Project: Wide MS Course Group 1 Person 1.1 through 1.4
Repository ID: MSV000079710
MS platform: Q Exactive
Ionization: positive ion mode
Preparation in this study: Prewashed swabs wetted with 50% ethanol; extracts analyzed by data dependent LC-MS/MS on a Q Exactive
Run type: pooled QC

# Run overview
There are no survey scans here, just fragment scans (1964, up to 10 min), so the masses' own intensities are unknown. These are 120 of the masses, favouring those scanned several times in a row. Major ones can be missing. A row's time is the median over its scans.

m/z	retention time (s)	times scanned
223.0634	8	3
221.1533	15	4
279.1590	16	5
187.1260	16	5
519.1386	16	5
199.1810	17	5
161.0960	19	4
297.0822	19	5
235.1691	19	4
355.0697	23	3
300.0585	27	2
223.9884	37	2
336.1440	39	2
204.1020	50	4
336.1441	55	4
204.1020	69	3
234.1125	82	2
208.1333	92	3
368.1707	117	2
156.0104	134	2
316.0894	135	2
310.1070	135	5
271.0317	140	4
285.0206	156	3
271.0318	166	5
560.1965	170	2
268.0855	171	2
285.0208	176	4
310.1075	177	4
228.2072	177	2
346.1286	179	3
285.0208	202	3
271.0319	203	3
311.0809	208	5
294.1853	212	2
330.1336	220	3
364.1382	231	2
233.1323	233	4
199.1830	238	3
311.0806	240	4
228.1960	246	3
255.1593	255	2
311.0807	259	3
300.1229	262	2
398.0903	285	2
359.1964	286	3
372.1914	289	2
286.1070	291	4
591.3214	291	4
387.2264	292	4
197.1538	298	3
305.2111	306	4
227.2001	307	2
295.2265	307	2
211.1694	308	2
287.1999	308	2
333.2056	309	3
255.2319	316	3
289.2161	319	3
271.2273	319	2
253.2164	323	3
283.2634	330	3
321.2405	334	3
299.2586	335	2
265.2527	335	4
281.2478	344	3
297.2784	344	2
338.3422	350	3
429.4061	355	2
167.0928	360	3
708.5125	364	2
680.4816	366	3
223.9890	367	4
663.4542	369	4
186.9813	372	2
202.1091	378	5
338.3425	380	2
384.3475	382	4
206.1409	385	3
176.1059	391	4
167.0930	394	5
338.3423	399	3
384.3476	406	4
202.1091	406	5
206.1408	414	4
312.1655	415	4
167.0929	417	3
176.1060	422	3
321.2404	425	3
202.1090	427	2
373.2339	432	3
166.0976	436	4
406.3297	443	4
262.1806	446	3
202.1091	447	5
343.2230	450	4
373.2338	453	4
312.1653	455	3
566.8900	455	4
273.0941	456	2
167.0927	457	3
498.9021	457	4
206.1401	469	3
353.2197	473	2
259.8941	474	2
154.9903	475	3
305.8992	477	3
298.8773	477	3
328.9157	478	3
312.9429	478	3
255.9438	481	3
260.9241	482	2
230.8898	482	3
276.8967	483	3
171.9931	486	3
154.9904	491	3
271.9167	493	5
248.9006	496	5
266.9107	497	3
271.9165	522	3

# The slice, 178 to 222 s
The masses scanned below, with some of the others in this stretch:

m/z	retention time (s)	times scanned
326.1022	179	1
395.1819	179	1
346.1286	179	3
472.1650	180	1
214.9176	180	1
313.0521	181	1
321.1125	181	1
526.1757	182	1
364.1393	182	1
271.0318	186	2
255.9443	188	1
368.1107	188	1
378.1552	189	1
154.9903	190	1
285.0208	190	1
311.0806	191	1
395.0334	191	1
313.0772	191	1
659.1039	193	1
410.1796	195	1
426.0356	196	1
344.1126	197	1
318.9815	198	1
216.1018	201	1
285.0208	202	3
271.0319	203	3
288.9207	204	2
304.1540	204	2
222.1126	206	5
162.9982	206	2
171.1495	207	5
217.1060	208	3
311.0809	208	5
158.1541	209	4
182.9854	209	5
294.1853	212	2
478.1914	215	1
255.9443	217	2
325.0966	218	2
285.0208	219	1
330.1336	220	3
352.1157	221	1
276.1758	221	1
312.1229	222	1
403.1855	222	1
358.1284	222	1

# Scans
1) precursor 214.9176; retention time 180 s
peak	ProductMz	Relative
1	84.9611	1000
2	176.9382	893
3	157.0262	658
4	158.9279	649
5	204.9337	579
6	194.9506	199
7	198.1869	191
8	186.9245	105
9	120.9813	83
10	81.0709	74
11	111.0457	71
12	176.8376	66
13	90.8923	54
Reads as inorganic or metal-containing ion. Confidence 0.80.

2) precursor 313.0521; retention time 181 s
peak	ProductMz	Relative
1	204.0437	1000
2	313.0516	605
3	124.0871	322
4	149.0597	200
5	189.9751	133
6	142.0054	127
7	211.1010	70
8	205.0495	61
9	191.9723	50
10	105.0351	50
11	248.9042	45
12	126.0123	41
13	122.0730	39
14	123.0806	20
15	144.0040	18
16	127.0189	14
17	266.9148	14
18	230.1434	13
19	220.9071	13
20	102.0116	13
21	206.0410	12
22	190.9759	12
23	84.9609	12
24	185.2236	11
Composition C12H14ClN4O2S+; not identified further.

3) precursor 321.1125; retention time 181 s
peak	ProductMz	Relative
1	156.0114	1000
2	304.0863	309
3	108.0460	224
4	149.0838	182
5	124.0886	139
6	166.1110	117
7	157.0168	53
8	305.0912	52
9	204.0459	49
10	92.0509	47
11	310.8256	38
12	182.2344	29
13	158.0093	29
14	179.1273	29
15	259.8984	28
C13H17N6O2S+; most likely C13H16N6O2S as [M+H]+. No structure assigned. Confidence 0.91. Likely class: Benzene and substituted derivatives.
Possible structures for C13H16N6O2S [M+H]+ (probability): Cc1cc(C)nc(NC(N)=NS(=O)(=O)c2ccc(N)cc2)n1 (in silico), p=23%; other, p=77%
Assigned peaks: 304.0863 = C13H14N5O2S+; 166.1110 = C9H14N2O+•; 156.0114 = C6H6NO2S+; 149.0838 = C9H11NO+•

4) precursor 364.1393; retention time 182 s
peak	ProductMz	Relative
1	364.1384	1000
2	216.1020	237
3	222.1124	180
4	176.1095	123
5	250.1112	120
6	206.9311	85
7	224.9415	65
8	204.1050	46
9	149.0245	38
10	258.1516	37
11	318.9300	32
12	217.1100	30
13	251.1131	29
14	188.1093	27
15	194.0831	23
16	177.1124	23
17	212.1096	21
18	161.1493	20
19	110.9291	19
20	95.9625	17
Tentative composition C18H22NO7+. This ion alone may not settle the call.

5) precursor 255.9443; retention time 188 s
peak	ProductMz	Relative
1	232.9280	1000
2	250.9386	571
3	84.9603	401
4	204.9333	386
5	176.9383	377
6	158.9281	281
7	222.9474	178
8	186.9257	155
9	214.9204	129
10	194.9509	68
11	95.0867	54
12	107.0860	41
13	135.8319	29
Reads as inorganic or metal-containing ion. Confidence 0.80.

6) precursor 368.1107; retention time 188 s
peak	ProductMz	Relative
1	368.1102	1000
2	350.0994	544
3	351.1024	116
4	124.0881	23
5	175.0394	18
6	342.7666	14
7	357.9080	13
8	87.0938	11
Tentative composition C18H19NNaO6+. Confidence 0.71.
Assigned peaks: 368.1102 = C18H19NNaO6+ precursor; 350.0994 = C18H17NNaO5+

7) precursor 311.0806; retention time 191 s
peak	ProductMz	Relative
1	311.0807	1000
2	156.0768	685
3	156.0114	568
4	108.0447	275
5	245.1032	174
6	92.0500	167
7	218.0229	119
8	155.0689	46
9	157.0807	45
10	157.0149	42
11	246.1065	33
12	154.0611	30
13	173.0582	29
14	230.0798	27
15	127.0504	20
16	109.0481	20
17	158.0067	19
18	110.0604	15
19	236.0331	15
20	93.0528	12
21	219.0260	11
[M+H]+, C12H14N4O4S, COc1cc(NS(=O)(=O)c2ccc(N)cc2)nc(OC)n1, Sulfadimethoxine [level 2] Alternative with the same formula: Sulfadoxine (COc1ncnc(NS(=O)(=O)c2ccc(N)cc2)c1OC).
Assigned peaks: 311.0807 = C12H15N4O4S+ precursor; 245.1032 = C12H13N4O2+; 218.0229 = C6H8N3O4S+; 156.0768 = C6H10N3O2+; 156.0114 = C6H6NO2S+; 154.0611 = C6H8N3O2+; 127.0504 = C5H7N2O2+; 110.0604 = C6H8NO+; 108.0447 = C6H6NO+; 92.0500 = C6H6N+

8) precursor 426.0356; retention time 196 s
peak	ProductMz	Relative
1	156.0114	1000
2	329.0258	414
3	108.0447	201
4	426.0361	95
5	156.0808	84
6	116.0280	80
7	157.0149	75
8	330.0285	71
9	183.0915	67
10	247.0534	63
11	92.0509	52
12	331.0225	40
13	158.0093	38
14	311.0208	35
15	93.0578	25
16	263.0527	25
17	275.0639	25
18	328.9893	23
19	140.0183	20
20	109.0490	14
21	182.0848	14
C15H16N5O4S3+; most likely C15H15N5O4S3 as [M+H]+. No structure assigned. Confidence 0.99. Likely class: Benzene and substituted derivatives.
Possible structures for C15H15N5O4S3 [M+H]+ (probability): Cc1nnc(NS(=O)(=O)c2ccc(NS(=O)(=O)c3ccc(N)cc3)cc2)s1 (in silico), p=22%; other, p=78%
Assigned peaks: 426.0361 = C15H16N5O4S3+ precursor; 329.0258 = C10H11N5O4S2+•; 247.0534 = C12H11N2O2S+; 156.0808 = C11H10N+; 156.0114 = C6H6NO2S+; 116.0280 = C3H6N3S+; 108.0447 = C6H6NO+

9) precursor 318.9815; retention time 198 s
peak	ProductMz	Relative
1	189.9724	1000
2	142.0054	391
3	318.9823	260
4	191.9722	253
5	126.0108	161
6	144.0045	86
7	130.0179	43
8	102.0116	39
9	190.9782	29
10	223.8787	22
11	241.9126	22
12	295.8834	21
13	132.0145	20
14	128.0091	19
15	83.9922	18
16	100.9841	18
Level 3: related to the [M+H]+ ion of Sulfaclozine, Nc1ccc(S(=O)(=O)Nc2cncc(Cl)n2)cc1, with +Cl -H (+33.9610 Da). Ion C10H9Cl2N4O2S+, neutral C10H8Cl2N4O2S. Reads as a chlorinated form. The formula is firmer than the structure.
Assigned peaks: 318.9823 = C10H9Cl2N4O2S+ precursor; 191.9722 = C5H4Cl2N3O+; 189.9724 = C6H5ClNO2S+; 142.0054 = C6H5ClNO+; 130.0179 = C4H5ClN3+; 126.0108 = C6H5ClN+

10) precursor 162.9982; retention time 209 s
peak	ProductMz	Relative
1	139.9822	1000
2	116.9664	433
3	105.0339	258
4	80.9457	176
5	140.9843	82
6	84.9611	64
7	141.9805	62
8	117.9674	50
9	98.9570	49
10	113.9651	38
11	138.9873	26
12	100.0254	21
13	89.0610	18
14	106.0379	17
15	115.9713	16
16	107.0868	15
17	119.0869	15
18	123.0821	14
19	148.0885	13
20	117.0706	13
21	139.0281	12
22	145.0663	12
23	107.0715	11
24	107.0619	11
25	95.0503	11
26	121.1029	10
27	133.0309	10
Reads as inorganic or metal-containing ion. Confidence 0.80.

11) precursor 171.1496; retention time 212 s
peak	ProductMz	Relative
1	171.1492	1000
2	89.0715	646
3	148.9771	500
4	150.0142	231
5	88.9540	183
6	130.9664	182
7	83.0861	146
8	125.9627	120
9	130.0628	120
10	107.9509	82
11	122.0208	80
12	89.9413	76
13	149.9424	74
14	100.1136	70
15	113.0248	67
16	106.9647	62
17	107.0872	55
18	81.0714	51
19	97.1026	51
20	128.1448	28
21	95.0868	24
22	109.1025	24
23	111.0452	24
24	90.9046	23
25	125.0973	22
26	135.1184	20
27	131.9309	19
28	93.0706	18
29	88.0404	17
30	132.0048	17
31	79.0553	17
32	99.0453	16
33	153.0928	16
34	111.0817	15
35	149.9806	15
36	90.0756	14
Composition C9H19N2O+; not identified further. This scan alone may not settle the call.

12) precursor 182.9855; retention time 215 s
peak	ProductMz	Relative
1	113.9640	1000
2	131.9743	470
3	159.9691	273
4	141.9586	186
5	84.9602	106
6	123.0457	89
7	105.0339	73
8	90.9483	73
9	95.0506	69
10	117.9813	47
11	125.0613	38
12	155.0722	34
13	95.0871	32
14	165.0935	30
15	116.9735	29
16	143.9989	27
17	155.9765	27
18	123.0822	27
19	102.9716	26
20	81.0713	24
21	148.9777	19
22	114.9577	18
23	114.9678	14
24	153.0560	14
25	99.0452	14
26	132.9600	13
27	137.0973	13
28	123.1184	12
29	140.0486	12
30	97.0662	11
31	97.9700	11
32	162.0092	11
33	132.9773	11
Reads as inorganic or metal-containing ion. Confidence 0.80.

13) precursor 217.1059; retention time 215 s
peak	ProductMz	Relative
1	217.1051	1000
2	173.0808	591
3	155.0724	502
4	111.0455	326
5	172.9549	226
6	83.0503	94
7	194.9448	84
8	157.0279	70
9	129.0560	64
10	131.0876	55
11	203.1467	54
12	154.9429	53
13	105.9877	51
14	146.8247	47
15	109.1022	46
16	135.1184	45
Tentative composition C9H14N4NaO+. The call may need more than this one scan.

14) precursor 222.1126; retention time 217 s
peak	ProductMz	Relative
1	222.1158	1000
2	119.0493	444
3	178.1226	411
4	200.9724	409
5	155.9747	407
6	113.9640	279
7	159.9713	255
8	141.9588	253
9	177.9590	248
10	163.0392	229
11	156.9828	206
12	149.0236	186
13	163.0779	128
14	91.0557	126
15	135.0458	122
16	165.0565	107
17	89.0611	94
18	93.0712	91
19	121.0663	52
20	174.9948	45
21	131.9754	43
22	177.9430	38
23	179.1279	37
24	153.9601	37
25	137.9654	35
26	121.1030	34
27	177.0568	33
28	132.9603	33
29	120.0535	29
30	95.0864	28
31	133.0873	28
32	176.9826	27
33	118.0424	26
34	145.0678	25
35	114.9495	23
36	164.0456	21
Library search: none. No formula scored well. Mass differences fit CO2 to 178.1226, C3H9N to 163.0392, C5H7NO3 to 93.0712. Small ions: 95.0864 C7H11+.

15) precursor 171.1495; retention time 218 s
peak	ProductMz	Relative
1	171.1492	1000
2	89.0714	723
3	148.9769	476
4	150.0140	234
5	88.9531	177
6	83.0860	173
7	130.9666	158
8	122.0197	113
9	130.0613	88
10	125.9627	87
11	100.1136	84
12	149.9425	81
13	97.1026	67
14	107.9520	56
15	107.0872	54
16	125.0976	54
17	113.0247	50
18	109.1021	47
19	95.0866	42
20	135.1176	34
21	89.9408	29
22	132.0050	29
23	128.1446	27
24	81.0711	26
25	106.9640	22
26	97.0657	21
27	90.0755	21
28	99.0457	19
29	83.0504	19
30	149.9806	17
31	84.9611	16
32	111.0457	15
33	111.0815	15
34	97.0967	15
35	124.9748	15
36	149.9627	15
Composition C9H19N2O+; not identified further. This scan alone may not settle the call.

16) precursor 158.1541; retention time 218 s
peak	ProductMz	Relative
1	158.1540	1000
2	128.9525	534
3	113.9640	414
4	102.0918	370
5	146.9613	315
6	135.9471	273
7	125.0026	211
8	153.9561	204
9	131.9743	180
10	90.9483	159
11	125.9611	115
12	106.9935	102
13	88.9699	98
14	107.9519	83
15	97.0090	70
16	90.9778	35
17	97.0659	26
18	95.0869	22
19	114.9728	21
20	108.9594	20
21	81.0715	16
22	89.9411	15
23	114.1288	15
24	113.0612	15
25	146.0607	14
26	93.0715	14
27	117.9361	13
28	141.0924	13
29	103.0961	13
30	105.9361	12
Tentative composition C9H20NO+. Much of the strong signal is not assigned to this ion.

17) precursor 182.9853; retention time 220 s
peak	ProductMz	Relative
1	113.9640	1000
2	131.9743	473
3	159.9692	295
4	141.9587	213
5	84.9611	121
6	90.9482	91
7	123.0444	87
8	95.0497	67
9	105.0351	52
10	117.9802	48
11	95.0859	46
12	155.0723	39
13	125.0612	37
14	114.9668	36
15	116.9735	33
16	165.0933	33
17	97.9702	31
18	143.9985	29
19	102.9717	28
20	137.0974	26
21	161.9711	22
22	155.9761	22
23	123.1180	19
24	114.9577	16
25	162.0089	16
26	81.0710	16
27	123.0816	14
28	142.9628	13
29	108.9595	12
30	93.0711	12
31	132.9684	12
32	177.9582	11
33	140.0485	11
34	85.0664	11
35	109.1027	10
Reads as inorganic or metal-containing ion. Confidence 0.80.

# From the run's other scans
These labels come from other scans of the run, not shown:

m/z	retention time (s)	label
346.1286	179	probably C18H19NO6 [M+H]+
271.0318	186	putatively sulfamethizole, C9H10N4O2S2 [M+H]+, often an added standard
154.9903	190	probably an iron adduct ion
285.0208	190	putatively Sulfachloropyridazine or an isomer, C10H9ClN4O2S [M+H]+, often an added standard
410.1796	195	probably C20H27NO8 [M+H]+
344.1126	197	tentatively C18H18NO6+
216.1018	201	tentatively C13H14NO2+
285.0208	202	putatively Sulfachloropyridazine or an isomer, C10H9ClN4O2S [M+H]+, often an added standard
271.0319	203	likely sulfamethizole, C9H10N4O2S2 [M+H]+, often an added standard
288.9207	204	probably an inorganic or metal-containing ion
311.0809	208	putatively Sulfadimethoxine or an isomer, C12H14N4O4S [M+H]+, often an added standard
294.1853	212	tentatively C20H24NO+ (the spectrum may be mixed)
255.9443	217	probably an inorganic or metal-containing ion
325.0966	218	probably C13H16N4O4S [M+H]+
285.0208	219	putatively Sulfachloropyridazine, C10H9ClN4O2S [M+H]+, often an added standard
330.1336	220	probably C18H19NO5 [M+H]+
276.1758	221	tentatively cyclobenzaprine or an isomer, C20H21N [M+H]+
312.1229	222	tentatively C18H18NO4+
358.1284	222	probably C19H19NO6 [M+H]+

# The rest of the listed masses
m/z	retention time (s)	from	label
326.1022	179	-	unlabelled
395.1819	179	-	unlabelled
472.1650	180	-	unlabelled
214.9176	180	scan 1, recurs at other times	probably an inorganic or metal-containing ion (perhaps background, or a peak's tail)
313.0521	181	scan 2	probably C12H14ClN4O2S+
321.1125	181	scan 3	probably C13H16N6O2S [M+H]+
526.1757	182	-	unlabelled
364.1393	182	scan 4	tentatively C18H22NO7+
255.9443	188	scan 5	probably an inorganic or metal-containing ion
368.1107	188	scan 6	tentatively C18H19NNaO6+
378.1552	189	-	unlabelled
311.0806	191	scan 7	putatively Sulfadimethoxine or an isomer, C12H14N4O4S [M+H]+, often an added standard
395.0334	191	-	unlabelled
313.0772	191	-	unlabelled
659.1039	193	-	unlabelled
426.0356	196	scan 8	probably C15H15N5O4S3 [M+H]+
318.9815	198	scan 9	probably C10H8Cl2N4O2S [M+H]+
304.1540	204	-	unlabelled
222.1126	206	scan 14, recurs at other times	unlabelled (perhaps background, or a peak's tail)
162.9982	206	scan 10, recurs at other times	probably an inorganic or metal-containing ion (perhaps background, or a peak's tail)
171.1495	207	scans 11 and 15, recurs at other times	probably C9H19N2O+ (perhaps background, or a peak's tail)
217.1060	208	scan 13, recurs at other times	tentatively C9H14N4NaO+ (perhaps background, or a peak's tail)
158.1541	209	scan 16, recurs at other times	tentatively C9H20NO+ (the spectrum may be mixed) (perhaps background, or a peak's tail)
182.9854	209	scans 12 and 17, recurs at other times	probably an inorganic or metal-containing ion (perhaps background, or a peak's tail)
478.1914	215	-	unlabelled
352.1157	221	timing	probably [M+Na]+ of the molecule that gives 330.1336 (C18H19NO5)
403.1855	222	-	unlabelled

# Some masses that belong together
- At 220 s, 2 masses probably come from one molecule, C18H19NO5: 330.1336 [M+H]+ and 352.1157 [M+Na]+.